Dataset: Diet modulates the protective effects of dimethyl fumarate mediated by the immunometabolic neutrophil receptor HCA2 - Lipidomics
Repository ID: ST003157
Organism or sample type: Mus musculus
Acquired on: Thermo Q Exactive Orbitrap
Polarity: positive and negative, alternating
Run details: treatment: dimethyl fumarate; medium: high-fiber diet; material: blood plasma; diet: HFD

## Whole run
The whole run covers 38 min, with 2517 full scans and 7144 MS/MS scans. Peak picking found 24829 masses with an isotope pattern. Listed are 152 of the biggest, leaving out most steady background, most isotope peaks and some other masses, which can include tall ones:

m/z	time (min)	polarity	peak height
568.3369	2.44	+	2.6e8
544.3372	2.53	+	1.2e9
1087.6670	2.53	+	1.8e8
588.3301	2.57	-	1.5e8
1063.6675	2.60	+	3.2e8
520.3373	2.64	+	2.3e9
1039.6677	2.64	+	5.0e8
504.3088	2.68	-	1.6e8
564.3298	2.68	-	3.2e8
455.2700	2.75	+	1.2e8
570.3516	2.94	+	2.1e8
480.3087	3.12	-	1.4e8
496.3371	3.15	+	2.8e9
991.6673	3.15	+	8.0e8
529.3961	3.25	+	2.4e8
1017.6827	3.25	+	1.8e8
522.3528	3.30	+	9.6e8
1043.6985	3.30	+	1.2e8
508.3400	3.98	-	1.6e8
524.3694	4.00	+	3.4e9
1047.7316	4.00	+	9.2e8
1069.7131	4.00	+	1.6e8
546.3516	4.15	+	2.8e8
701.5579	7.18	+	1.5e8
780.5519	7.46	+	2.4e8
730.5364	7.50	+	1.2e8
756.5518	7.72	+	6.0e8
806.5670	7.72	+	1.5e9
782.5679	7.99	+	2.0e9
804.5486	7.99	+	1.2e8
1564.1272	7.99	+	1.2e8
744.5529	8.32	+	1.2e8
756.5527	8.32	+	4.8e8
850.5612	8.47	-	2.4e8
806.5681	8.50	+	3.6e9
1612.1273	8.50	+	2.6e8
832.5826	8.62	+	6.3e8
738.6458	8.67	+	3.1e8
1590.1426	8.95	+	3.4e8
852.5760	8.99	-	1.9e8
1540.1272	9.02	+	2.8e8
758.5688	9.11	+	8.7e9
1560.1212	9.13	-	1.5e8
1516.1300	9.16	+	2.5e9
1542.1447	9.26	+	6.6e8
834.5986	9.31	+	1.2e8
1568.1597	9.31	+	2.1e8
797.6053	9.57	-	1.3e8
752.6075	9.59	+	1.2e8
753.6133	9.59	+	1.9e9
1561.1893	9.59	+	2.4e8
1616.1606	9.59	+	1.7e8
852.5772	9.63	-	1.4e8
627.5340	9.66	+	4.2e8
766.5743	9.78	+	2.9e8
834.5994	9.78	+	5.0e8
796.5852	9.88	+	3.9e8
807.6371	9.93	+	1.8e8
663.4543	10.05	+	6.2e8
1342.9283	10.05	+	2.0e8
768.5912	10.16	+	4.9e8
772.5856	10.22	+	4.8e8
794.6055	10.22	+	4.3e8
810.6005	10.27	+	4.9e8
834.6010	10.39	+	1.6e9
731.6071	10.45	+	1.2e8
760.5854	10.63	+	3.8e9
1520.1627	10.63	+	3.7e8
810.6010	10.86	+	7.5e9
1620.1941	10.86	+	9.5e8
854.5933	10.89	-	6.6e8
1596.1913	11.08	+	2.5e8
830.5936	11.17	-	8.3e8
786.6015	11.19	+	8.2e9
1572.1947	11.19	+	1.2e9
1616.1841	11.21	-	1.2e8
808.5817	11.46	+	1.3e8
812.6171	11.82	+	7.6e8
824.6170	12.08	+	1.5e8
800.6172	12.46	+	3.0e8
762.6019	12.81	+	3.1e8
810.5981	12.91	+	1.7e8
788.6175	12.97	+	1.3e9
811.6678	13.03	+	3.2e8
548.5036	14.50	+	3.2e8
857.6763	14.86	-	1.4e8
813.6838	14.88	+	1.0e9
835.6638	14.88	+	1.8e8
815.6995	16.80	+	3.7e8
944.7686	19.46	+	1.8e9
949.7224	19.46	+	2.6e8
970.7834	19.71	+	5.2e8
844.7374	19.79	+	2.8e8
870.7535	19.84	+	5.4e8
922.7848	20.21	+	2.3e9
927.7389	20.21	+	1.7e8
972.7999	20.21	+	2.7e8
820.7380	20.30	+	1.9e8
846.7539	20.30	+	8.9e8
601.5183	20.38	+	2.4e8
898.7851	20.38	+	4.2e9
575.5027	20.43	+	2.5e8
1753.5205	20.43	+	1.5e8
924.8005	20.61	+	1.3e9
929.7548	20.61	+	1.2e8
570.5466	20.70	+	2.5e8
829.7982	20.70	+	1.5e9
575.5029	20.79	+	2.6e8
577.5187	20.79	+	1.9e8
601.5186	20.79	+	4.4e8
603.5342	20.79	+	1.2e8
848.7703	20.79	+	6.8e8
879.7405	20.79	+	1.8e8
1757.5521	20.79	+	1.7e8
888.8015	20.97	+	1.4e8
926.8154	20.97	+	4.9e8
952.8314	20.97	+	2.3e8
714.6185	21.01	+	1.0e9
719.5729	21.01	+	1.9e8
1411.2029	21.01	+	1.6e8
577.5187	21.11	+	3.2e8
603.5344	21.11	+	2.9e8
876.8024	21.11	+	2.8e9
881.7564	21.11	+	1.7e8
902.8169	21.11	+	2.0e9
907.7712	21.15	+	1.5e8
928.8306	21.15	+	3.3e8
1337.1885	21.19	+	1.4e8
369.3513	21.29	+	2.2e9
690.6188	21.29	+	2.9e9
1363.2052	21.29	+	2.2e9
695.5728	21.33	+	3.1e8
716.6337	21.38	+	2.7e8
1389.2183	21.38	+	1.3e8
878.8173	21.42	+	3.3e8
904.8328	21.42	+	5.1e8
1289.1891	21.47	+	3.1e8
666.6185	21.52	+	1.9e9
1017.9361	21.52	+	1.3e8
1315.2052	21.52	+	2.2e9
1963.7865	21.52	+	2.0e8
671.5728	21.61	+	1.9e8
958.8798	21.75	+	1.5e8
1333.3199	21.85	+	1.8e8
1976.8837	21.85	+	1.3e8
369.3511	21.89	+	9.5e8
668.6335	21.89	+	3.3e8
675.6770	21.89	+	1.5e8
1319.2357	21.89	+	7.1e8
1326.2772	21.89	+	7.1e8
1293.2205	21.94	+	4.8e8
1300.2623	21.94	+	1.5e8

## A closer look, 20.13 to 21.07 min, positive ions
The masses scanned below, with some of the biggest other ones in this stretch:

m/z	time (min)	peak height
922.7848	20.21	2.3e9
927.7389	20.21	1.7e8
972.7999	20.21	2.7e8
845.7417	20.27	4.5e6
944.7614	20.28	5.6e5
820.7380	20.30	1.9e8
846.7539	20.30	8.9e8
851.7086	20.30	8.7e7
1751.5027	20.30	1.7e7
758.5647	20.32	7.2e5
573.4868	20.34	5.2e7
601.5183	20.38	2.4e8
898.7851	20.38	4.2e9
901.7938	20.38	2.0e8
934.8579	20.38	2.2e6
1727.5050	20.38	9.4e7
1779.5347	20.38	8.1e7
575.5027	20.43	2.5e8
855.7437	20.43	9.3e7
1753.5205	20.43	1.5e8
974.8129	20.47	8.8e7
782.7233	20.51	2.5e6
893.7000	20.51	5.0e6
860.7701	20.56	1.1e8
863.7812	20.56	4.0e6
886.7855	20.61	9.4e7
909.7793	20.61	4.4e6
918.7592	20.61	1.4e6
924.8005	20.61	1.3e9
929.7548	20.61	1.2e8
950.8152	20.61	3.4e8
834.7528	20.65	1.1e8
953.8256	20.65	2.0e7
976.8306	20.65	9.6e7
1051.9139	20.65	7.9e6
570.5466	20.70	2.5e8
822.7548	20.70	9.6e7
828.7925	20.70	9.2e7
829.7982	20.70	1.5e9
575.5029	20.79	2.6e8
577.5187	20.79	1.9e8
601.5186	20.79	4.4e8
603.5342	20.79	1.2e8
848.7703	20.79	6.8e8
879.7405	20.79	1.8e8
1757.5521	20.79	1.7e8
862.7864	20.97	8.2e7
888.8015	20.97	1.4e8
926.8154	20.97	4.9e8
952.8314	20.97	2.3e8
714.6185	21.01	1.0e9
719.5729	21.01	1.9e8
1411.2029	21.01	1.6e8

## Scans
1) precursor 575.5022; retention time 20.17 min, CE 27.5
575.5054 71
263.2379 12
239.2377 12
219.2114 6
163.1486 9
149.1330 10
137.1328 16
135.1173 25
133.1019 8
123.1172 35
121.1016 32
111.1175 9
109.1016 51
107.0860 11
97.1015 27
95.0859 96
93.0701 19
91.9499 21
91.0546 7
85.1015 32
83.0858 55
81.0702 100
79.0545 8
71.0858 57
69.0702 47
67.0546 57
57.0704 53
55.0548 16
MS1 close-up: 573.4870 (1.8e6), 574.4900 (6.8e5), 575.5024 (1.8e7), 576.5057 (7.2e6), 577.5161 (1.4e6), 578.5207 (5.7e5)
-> Composition C37H67O4+; not identified further. Confidence 1.00.
Peak assignments:
  55.0548 = C4H7+
  57.0704 = C4H9+
  67.0546 = C5H7+
  69.0702 = C5H9+
  71.0858 = C5H11+
  79.0545 = C6H7+
  81.0702 = C6H9+
  83.0858 = C6H11+
  85.1015 = C6H13+
  91.0546 = C7H7+
  93.0701 = C7H9+
  95.0859 = C7H11+
  97.1015 = C7H13+
  107.0860 = C8H11+
  109.1016 = C8H13+
  111.1175 = C8H15+
  121.1016 = C9H13+
  123.1172 = C9H15+
  133.1019 = C10H13+
  135.1173 = C10H15+
  137.1328 = C10H17+
  149.1330 = C11H17+
  163.1486 = C12H19+
  219.2114 = C16H27+
  239.2377 = C16H31O+
  263.2379 = C18H31O+
  575.5054 = precursor

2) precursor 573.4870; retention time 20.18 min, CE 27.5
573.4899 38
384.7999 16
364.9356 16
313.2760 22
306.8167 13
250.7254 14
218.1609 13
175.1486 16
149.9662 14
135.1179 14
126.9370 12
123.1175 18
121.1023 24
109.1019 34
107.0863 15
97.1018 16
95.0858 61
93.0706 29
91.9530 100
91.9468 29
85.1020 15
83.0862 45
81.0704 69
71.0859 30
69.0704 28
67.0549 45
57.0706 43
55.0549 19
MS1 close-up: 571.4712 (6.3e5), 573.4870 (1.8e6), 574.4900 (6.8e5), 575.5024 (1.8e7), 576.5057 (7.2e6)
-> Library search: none. Formula: undetermined. Fragments with one fitting formula: 135.1179 C10H15+, 123.1175 C9H15+, 121.1023 C9H13+, 109.1019 C8H13+, 107.0863 C8H11+, 97.1018 C7H13+, 95.0858 C7H11+, 93.0706 C7H9+, 85.1020 C6H13+, 83.0862 C6H11+, 81.0704 C6H9+, 71.0859 C5H11+, 69.0704 C5H9+, 67.0549 C5H7+, 57.0706 C4H9+, 55.0549 C4H7+.

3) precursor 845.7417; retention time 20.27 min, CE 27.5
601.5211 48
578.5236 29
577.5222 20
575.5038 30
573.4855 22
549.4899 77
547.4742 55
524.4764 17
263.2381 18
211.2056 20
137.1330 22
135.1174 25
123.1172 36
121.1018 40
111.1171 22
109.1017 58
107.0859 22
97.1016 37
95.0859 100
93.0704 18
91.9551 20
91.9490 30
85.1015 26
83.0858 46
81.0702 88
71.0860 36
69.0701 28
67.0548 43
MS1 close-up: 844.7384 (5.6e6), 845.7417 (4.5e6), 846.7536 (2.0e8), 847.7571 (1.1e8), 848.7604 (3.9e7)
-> Best ion formula, uncertain: C53H98NO6+.

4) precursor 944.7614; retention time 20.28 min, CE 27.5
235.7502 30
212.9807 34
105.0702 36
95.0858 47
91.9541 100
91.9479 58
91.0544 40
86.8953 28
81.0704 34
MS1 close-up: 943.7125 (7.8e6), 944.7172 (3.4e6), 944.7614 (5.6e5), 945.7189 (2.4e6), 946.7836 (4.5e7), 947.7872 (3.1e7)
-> Best ion formula, uncertain: C61H102NO6+. A better scan would help confirm this. Much of the strong signal is not assigned to this ion. The spectrum may be mixed.

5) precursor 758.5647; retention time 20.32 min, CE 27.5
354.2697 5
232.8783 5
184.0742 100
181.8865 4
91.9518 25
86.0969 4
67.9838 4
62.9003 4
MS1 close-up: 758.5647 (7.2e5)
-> PC 34:2, C42H80NO8P, [M+H]+; phosphatidylcholine by its class-specific fragments. Sum composition; the individual chains are not resolved.
Peak assignments:
  86.0969 = C5H12N+
  184.0742 = C5H15NO4P+

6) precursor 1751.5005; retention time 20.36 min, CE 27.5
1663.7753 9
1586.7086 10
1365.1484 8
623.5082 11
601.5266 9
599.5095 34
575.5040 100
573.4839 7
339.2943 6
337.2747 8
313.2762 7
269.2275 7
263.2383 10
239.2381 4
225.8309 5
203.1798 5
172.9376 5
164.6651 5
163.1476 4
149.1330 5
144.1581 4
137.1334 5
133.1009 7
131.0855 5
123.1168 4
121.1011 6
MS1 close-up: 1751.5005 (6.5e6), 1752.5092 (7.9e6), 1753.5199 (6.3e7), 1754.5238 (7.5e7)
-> Composition C112H200NO12+; not identified further. Another ion of the same compound would help confirm this. Much of the strong signal is not assigned to this ion.

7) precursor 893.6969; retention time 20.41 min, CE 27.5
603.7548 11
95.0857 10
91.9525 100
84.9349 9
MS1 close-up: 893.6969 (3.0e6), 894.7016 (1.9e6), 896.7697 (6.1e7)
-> Best ion formula, uncertain: C55H98KO6+. Another ion of the same compound would help confirm this. Much of the strong signal is not assigned to this ion.

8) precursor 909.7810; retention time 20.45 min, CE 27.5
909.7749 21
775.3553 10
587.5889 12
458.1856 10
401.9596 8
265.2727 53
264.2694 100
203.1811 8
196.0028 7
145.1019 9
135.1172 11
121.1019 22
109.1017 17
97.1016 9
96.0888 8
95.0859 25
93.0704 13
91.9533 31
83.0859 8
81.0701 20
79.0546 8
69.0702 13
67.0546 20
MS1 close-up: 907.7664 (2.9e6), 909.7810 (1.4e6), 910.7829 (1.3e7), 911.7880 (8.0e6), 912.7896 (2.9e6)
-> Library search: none. Formula: undetermined. Fragments with one fitting formula: 145.1019 C11H13+, 135.1172 C10H15+, 121.1019 C9H13+, 109.1017 C8H13+, 97.1016 C7H13+, 95.0859 C7H11+, 93.0704 C7H9+, 83.0859 C6H11+, 81.0701 C6H9+, 79.0546 C6H7+, 69.0702 C5H9+, 67.0546 C5H7+.

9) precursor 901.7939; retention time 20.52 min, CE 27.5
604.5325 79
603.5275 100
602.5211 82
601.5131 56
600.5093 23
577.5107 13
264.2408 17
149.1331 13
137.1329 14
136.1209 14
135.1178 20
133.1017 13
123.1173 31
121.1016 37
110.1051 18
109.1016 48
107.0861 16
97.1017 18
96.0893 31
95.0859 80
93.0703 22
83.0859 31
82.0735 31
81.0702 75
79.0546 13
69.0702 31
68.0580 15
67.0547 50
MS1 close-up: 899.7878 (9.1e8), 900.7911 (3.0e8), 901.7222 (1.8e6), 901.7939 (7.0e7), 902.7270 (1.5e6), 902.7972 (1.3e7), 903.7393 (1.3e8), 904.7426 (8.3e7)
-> Composition C56H105N2O6+; not identified further. Another ion of the same compound would help confirm this. Confidence 0.98.
Peak assignments:
  67.0547 = C5H7+
  69.0702 = C5H9+
  79.0546 = C6H7+
  81.0702 = C6H9+
  83.0859 = C6H11+
  93.0703 = C7H9+
  95.0859 = C7H11+
  97.1017 = C7H13+
  107.0861 = C8H11+
  109.1016 = C8H13+
  121.1016 = C9H13+
  123.1173 = C9H15+
  133.1017 = C10H13+
  135.1178 = C10H15+
  137.1329 = C10H17+
  149.1331 = C11H17+
  601.5131 = C34H69N2O6+
  602.5211 = C38H68NO4+
  603.5275 = C34H71N2O6+
  604.5325 = C38H70NO4+

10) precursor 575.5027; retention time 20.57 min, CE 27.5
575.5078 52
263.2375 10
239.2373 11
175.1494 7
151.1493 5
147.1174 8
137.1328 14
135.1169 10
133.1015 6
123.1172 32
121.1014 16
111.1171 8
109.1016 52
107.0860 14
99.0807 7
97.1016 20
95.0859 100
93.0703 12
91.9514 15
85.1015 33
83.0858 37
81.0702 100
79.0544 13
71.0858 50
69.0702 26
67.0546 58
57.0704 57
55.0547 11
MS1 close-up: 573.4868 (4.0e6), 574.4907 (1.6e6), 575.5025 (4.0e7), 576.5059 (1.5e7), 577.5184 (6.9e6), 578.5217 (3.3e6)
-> Composition C37H67O4+; not identified further. Confidence 1.00.
Peak assignments:
  55.0547 = C4H7+
  57.0704 = C4H9+
  67.0546 = C5H7+
  69.0702 = C5H9+
  71.0858 = C5H11+
  79.0544 = C6H7+
  81.0702 = C6H9+
  83.0858 = C6H11+
  85.1015 = C6H13+
  93.0703 = C7H9+
  95.0859 = C7H11+
  97.1016 = C7H13+
  99.0807 = C6H11O+
  107.0860 = C8H11+
  109.1016 = C8H13+
  111.1171 = C8H15+
  121.1014 = C9H13+
  123.1172 = C9H15+
  133.1015 = C10H13+
  135.1169 = C10H15+
  137.1328 = C10H17+
  147.1174 = C11H15+
  151.1493 = C11H19+
  175.1494 = C13H19+
  239.2373 = C16H31O+
  263.2375 = C18H31O+
  575.5078 = precursor

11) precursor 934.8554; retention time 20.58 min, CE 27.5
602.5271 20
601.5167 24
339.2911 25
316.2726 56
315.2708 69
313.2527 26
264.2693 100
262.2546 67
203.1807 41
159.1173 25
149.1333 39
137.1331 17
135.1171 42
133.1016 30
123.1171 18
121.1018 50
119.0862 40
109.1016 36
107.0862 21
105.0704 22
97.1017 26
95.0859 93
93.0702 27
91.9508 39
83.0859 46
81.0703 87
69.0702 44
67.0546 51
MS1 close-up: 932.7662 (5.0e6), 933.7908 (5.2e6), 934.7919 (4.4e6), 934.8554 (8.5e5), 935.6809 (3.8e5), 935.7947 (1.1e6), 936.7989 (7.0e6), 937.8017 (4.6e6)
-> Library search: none. Formula: undetermined. Fragments with one fitting formula: 159.1173 C12H15+, 149.1333 C11H17+, 137.1331 C10H17+, 135.1171 C10H15+, 133.1016 C10H13+, 123.1171 C9H15+, 121.1018 C9H13+, 119.0862 C9H11+, 109.1016 C8H13+, 107.0862 C8H11+, 105.0704 C8H9+, 97.1017 C7H13+, 95.0859 C7H11+, 93.0702 C7H9+, 83.0859 C6H11+, 81.0703 C6H9+, 69.0702 C5H9+, 67.0546 C5H7+. The spectrum may be mixed.

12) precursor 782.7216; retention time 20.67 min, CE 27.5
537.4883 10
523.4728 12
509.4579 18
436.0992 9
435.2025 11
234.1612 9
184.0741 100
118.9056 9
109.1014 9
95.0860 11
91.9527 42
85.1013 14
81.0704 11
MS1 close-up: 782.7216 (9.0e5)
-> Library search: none. Formula: undetermined. Fragments with one fitting formula: 109.1014 C8H13+, 95.0860 C7H11+, 85.1013 C6H13+, 81.0704 C6H9+.

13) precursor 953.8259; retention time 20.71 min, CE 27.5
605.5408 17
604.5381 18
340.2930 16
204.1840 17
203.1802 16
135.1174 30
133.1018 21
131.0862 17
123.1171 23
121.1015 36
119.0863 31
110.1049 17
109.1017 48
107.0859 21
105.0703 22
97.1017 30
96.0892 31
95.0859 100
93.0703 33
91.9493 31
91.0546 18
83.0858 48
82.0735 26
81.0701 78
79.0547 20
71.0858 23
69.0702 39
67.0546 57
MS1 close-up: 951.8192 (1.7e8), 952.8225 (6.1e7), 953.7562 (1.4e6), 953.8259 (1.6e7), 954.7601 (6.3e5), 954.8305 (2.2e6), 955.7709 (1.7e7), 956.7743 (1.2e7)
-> Composition C60H109N2O6+; not identified further. Another ion of the same compound would help confirm this. Confidence 0.96.
Peak assignments:
  67.0546 = C5H7+
  69.0702 = C5H9+
  71.0858 = C5H11+
  79.0547 = C6H7+
  81.0701 = C6H9+
  83.0858 = C6H11+
  91.0546 = C7H7+
  93.0703 = C7H9+
  95.0859 = C7H11+
  97.1017 = C7H13+
  105.0703 = C8H9+
  107.0859 = C8H11+
  109.1017 = C8H13+
  119.0863 = C9H11+
  121.1015 = C9H13+
  123.1171 = C9H15+
  131.0862 = C10H11+
  133.1018 = C10H13+
  135.1174 = C10H15+
  203.1802 = C15H23+
  605.5408 = C41H69N2O+

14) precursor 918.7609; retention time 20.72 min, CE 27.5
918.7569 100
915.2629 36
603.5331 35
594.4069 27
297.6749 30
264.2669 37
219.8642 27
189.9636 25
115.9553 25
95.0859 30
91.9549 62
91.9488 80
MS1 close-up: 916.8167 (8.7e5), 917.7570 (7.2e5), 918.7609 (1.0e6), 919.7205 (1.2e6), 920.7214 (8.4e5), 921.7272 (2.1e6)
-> Best ion formula, uncertain: C57H101NNaO6+. Another ion of the same compound would help confirm this. Much of the strong signal is not assigned to this ion.

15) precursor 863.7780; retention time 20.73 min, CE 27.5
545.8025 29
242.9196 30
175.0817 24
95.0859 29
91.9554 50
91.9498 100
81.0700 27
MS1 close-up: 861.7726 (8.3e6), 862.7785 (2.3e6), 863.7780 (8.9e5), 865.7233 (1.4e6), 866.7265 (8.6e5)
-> Composition C53H103N2O6+; not identified further. Another ion of the same compound would help confirm this. Much of the strong signal is not assigned to this ion.

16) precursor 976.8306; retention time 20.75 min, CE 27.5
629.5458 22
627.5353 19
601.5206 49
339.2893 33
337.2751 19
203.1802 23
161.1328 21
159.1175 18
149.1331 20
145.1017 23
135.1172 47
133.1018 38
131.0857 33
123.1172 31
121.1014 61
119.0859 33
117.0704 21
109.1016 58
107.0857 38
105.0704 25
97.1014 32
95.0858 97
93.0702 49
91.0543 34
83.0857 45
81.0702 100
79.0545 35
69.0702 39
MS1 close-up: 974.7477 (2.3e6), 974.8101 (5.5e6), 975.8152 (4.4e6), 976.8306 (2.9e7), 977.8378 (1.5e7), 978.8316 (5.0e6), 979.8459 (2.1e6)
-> Level 3: TG 60:8 | C63H106O6 | [M+NH4]+. Sum composition; the individual chains are not resolved.
Peak assignments:
  69.0702 = C5H9+
  79.0545 = C6H7+
  81.0702 = C6H9+
  83.0857 = C6H11+
  91.0543 = C7H7+
  93.0702 = C7H9+
  95.0858 = C7H11+
  97.1014 = C7H13+
  105.0704 = C8H9+
  107.0857 = C8H11+
  109.1016 = C8H13+
  117.0704 = C9H9+
  119.0859 = C9H11+
  121.1014 = C9H13+
  123.1172 = C9H15+
  131.0857 = C10H11+
  133.1018 = C10H13+
  135.1172 = C10H15+
  145.1017 = C11H13+
  149.1331 = C11H17+
  159.1175 = C12H15+
  161.1328 = C12H17+
  203.1802 = C15H23+
  337.2751 = C21H37O3+
  339.2893 = C21H39O3+
  601.5206 = C39H69O4+
  627.5353 = C41H71O4+

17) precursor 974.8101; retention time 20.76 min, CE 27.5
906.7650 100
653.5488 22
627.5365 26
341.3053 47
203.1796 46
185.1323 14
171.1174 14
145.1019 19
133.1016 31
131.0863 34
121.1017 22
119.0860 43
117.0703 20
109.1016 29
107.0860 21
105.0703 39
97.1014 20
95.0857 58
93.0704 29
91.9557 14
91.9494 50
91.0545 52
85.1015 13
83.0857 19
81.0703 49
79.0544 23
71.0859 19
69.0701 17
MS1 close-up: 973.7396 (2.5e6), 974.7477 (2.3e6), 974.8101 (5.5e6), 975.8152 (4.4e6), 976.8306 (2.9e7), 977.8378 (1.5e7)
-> Composition C63H108NO6+; not identified further. Confidence 0.99.
Peak assignments:
  69.0701 = C5H9+
  71.0859 = C5H11+
  79.0544 = C6H7+
  81.0703 = C6H9+
  83.0857 = C6H11+
  85.1015 = C6H13+
  91.0545 = C7H7+
  93.0704 = C7H9+
  95.0857 = C7H11+
  97.1014 = C7H13+
  105.0703 = C8H9+
  107.0860 = C8H11+
  109.1016 = C8H13+
  117.0703 = C9H9+
  119.0860 = C9H11+
  121.1017 = C9H13+
  131.0863 = C10H11+
  133.1016 = C10H13+
  145.1019 = C11H13+
  171.1174 = C13H15+
  185.1323 = C14H17+
  203.1796 = C15H23+
  341.3053 = C21H41O3+
  627.5365 = C41H71O4+
  653.5488 = C43H73O4+
  906.7650 = C58H100NO6+ (loss of C5H8)

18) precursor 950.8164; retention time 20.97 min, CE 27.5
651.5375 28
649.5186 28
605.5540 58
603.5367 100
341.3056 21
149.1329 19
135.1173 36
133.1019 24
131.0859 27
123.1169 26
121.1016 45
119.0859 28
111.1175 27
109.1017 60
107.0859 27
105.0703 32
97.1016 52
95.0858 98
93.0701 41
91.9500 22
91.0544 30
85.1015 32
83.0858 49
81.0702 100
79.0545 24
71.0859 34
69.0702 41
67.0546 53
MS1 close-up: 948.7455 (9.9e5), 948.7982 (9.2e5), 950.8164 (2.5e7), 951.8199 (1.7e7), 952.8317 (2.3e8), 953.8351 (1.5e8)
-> Level 3: TG 58:7 | C61H104O6 | [M+NH4]+. Sum composition; the individual chains are not resolved.
Peak assignments:
  67.0546 = C5H7+
  69.0702 = C5H9+
  71.0859 = C5H11+
  79.0545 = C6H7+
  81.0702 = C6H9+
  83.0858 = C6H11+
  85.1015 = C6H13+
  91.0544 = C7H7+
  93.0701 = C7H9+
  95.0858 = C7H11+
  97.1016 = C7H13+
  105.0703 = C8H9+
  107.0859 = C8H11+
  109.1017 = C8H13+
  111.1175 = C8H15+
  119.0859 = C9H11+
  121.1016 = C9H13+
  123.1169 = C9H15+
  131.0859 = C10H11+
  133.1019 = C10H13+
  135.1173 = C10H15+
  149.1329 = C11H17+
  341.3056 = C21H41O3+
  603.5367 = C39H71O4+
  605.5540 = C39H73O4+
  649.5186 = C43H69O4+
  651.5375 = C43H71O4+

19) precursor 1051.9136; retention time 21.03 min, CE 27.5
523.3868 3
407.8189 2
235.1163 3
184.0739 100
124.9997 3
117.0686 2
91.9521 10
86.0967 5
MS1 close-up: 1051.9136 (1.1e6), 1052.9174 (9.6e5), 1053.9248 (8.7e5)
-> C63H124N2O7P+; most likely C63H120NO7P as [M+NH4]+. No structure assigned. Confidence 0.72.
Peak assignments:
  86.0967 = C5H12N+
  184.0739 = C5H15NO4P+
Candidates for C63H123N2O7P [M+H]+, with the chance of each:
  CCCCCCCCC=CCCCCCCCCCCCCCC(=O)OC(C=CCCCCCCCCCCCCC)C(COP(=O)([O-])OCC[N+](C)(C)C)NC(=O)CCCCCCCCCCCCCCC, p=6%
  CCCCCCCCC=CCCCCCCCCCCCC(=O)OC(C=CCCCCCCCCCCCCC)C(COP(=O)([O-])OCC[N+](C)(C)C)NC(=O)CCCCCCCCCCCCCCCCC, p=4%
  none of these, p=90%

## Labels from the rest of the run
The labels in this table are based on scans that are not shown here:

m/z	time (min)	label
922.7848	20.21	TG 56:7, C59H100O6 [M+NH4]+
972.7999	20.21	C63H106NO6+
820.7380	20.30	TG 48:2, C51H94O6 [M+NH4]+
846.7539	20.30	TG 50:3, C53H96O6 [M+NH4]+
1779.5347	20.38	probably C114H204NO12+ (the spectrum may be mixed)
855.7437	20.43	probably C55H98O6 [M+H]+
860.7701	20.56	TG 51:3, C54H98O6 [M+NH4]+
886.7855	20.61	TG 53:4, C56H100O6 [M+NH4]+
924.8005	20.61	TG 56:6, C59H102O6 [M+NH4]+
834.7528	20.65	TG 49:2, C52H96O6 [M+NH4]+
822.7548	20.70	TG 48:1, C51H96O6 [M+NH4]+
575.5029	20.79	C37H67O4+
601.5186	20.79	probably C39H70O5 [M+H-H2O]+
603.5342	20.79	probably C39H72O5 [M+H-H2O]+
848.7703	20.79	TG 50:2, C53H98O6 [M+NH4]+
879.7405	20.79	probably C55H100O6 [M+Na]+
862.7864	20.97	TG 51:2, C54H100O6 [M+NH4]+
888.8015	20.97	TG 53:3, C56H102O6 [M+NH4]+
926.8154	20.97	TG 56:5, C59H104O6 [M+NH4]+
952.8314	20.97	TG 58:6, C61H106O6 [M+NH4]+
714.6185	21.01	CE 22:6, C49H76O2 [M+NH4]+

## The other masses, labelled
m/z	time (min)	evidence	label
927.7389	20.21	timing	probably [M+Na]+ of the molecule that gives 922.7848 (TG 56:7)
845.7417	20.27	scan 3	perhaps an isotope peak of C53H98NO6+
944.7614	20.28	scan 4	tentatively C61H102NO6+ (the spectrum may be mixed)
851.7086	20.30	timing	probably [M+Na]+ of the molecule that gives 846.7539 (TG 50:3)
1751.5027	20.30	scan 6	probably C112H200NO12+ (the spectrum may be mixed)
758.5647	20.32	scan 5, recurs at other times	PC 34:2, C42H80NO8P [M+H]+ (perhaps background, or a peak's tail)
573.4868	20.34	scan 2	not assigned
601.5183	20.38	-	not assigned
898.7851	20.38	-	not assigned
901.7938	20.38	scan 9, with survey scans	probably an isotope peak of 898.7851, and not the ion that its scan alone suggests
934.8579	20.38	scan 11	not assigned
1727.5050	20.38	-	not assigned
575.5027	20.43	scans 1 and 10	C37H67O4+
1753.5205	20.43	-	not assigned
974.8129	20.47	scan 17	C63H108NO6+
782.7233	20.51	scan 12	not assigned
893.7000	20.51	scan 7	tentatively C55H98KO6+ (the spectrum may be mixed)
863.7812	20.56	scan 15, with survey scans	probably an isotope peak of 860.7701, and not the ion that its scan alone suggests
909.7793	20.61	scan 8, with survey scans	probably an isotope peak of 907.7731
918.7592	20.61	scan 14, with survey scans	probably an isotope peak of 917.7558, and not the ion that its scan alone suggests
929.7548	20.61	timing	probably [M+Na]+ of the molecule that gives 924.8005 (TG 56:6)
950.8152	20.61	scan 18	TG 58:7, C61H104O6 [M+NH4]+
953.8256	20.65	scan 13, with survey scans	probably an isotope peak of 950.8152, and not the ion that its scan alone suggests
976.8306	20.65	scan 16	TG 60:8, C63H106O6 [M+NH4]+
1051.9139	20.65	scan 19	probably C63H120NO7P [M+NH4]+
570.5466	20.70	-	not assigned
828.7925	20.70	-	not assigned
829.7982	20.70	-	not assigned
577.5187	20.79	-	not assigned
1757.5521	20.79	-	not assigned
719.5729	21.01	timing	probably [M+Na]+ of the molecule that gives 714.6185 (CE 22:6)
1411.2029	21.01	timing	probably [2M+NH4]+ of the molecule that gives 714.6185 (CE 22:6)

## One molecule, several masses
- At 20.21 min, 2 masses probably come from one molecule, TG 56:7 (C59H100O6): 922.7848 [M+NH4]+ and 927.7389 [M+Na]+.
- At 20.30 min, 2 masses probably come from one molecule, TG 50:3 (C53H96O6): 846.7539 [M+NH4]+ and 851.7086 [M+Na]+.
- At 20.61 min, 2 masses probably come from one molecule, TG 56:6 (C59H102O6): 924.8005 [M+NH4]+ and 929.7548 [M+Na]+.
- At 21.01 min, 3 masses probably come from one molecule, CE 22:6 (C49H76O2): 714.6185 [M+NH4]+, 719.5729 [M+Na]+ and 1411.2029 [2M+NH4]+.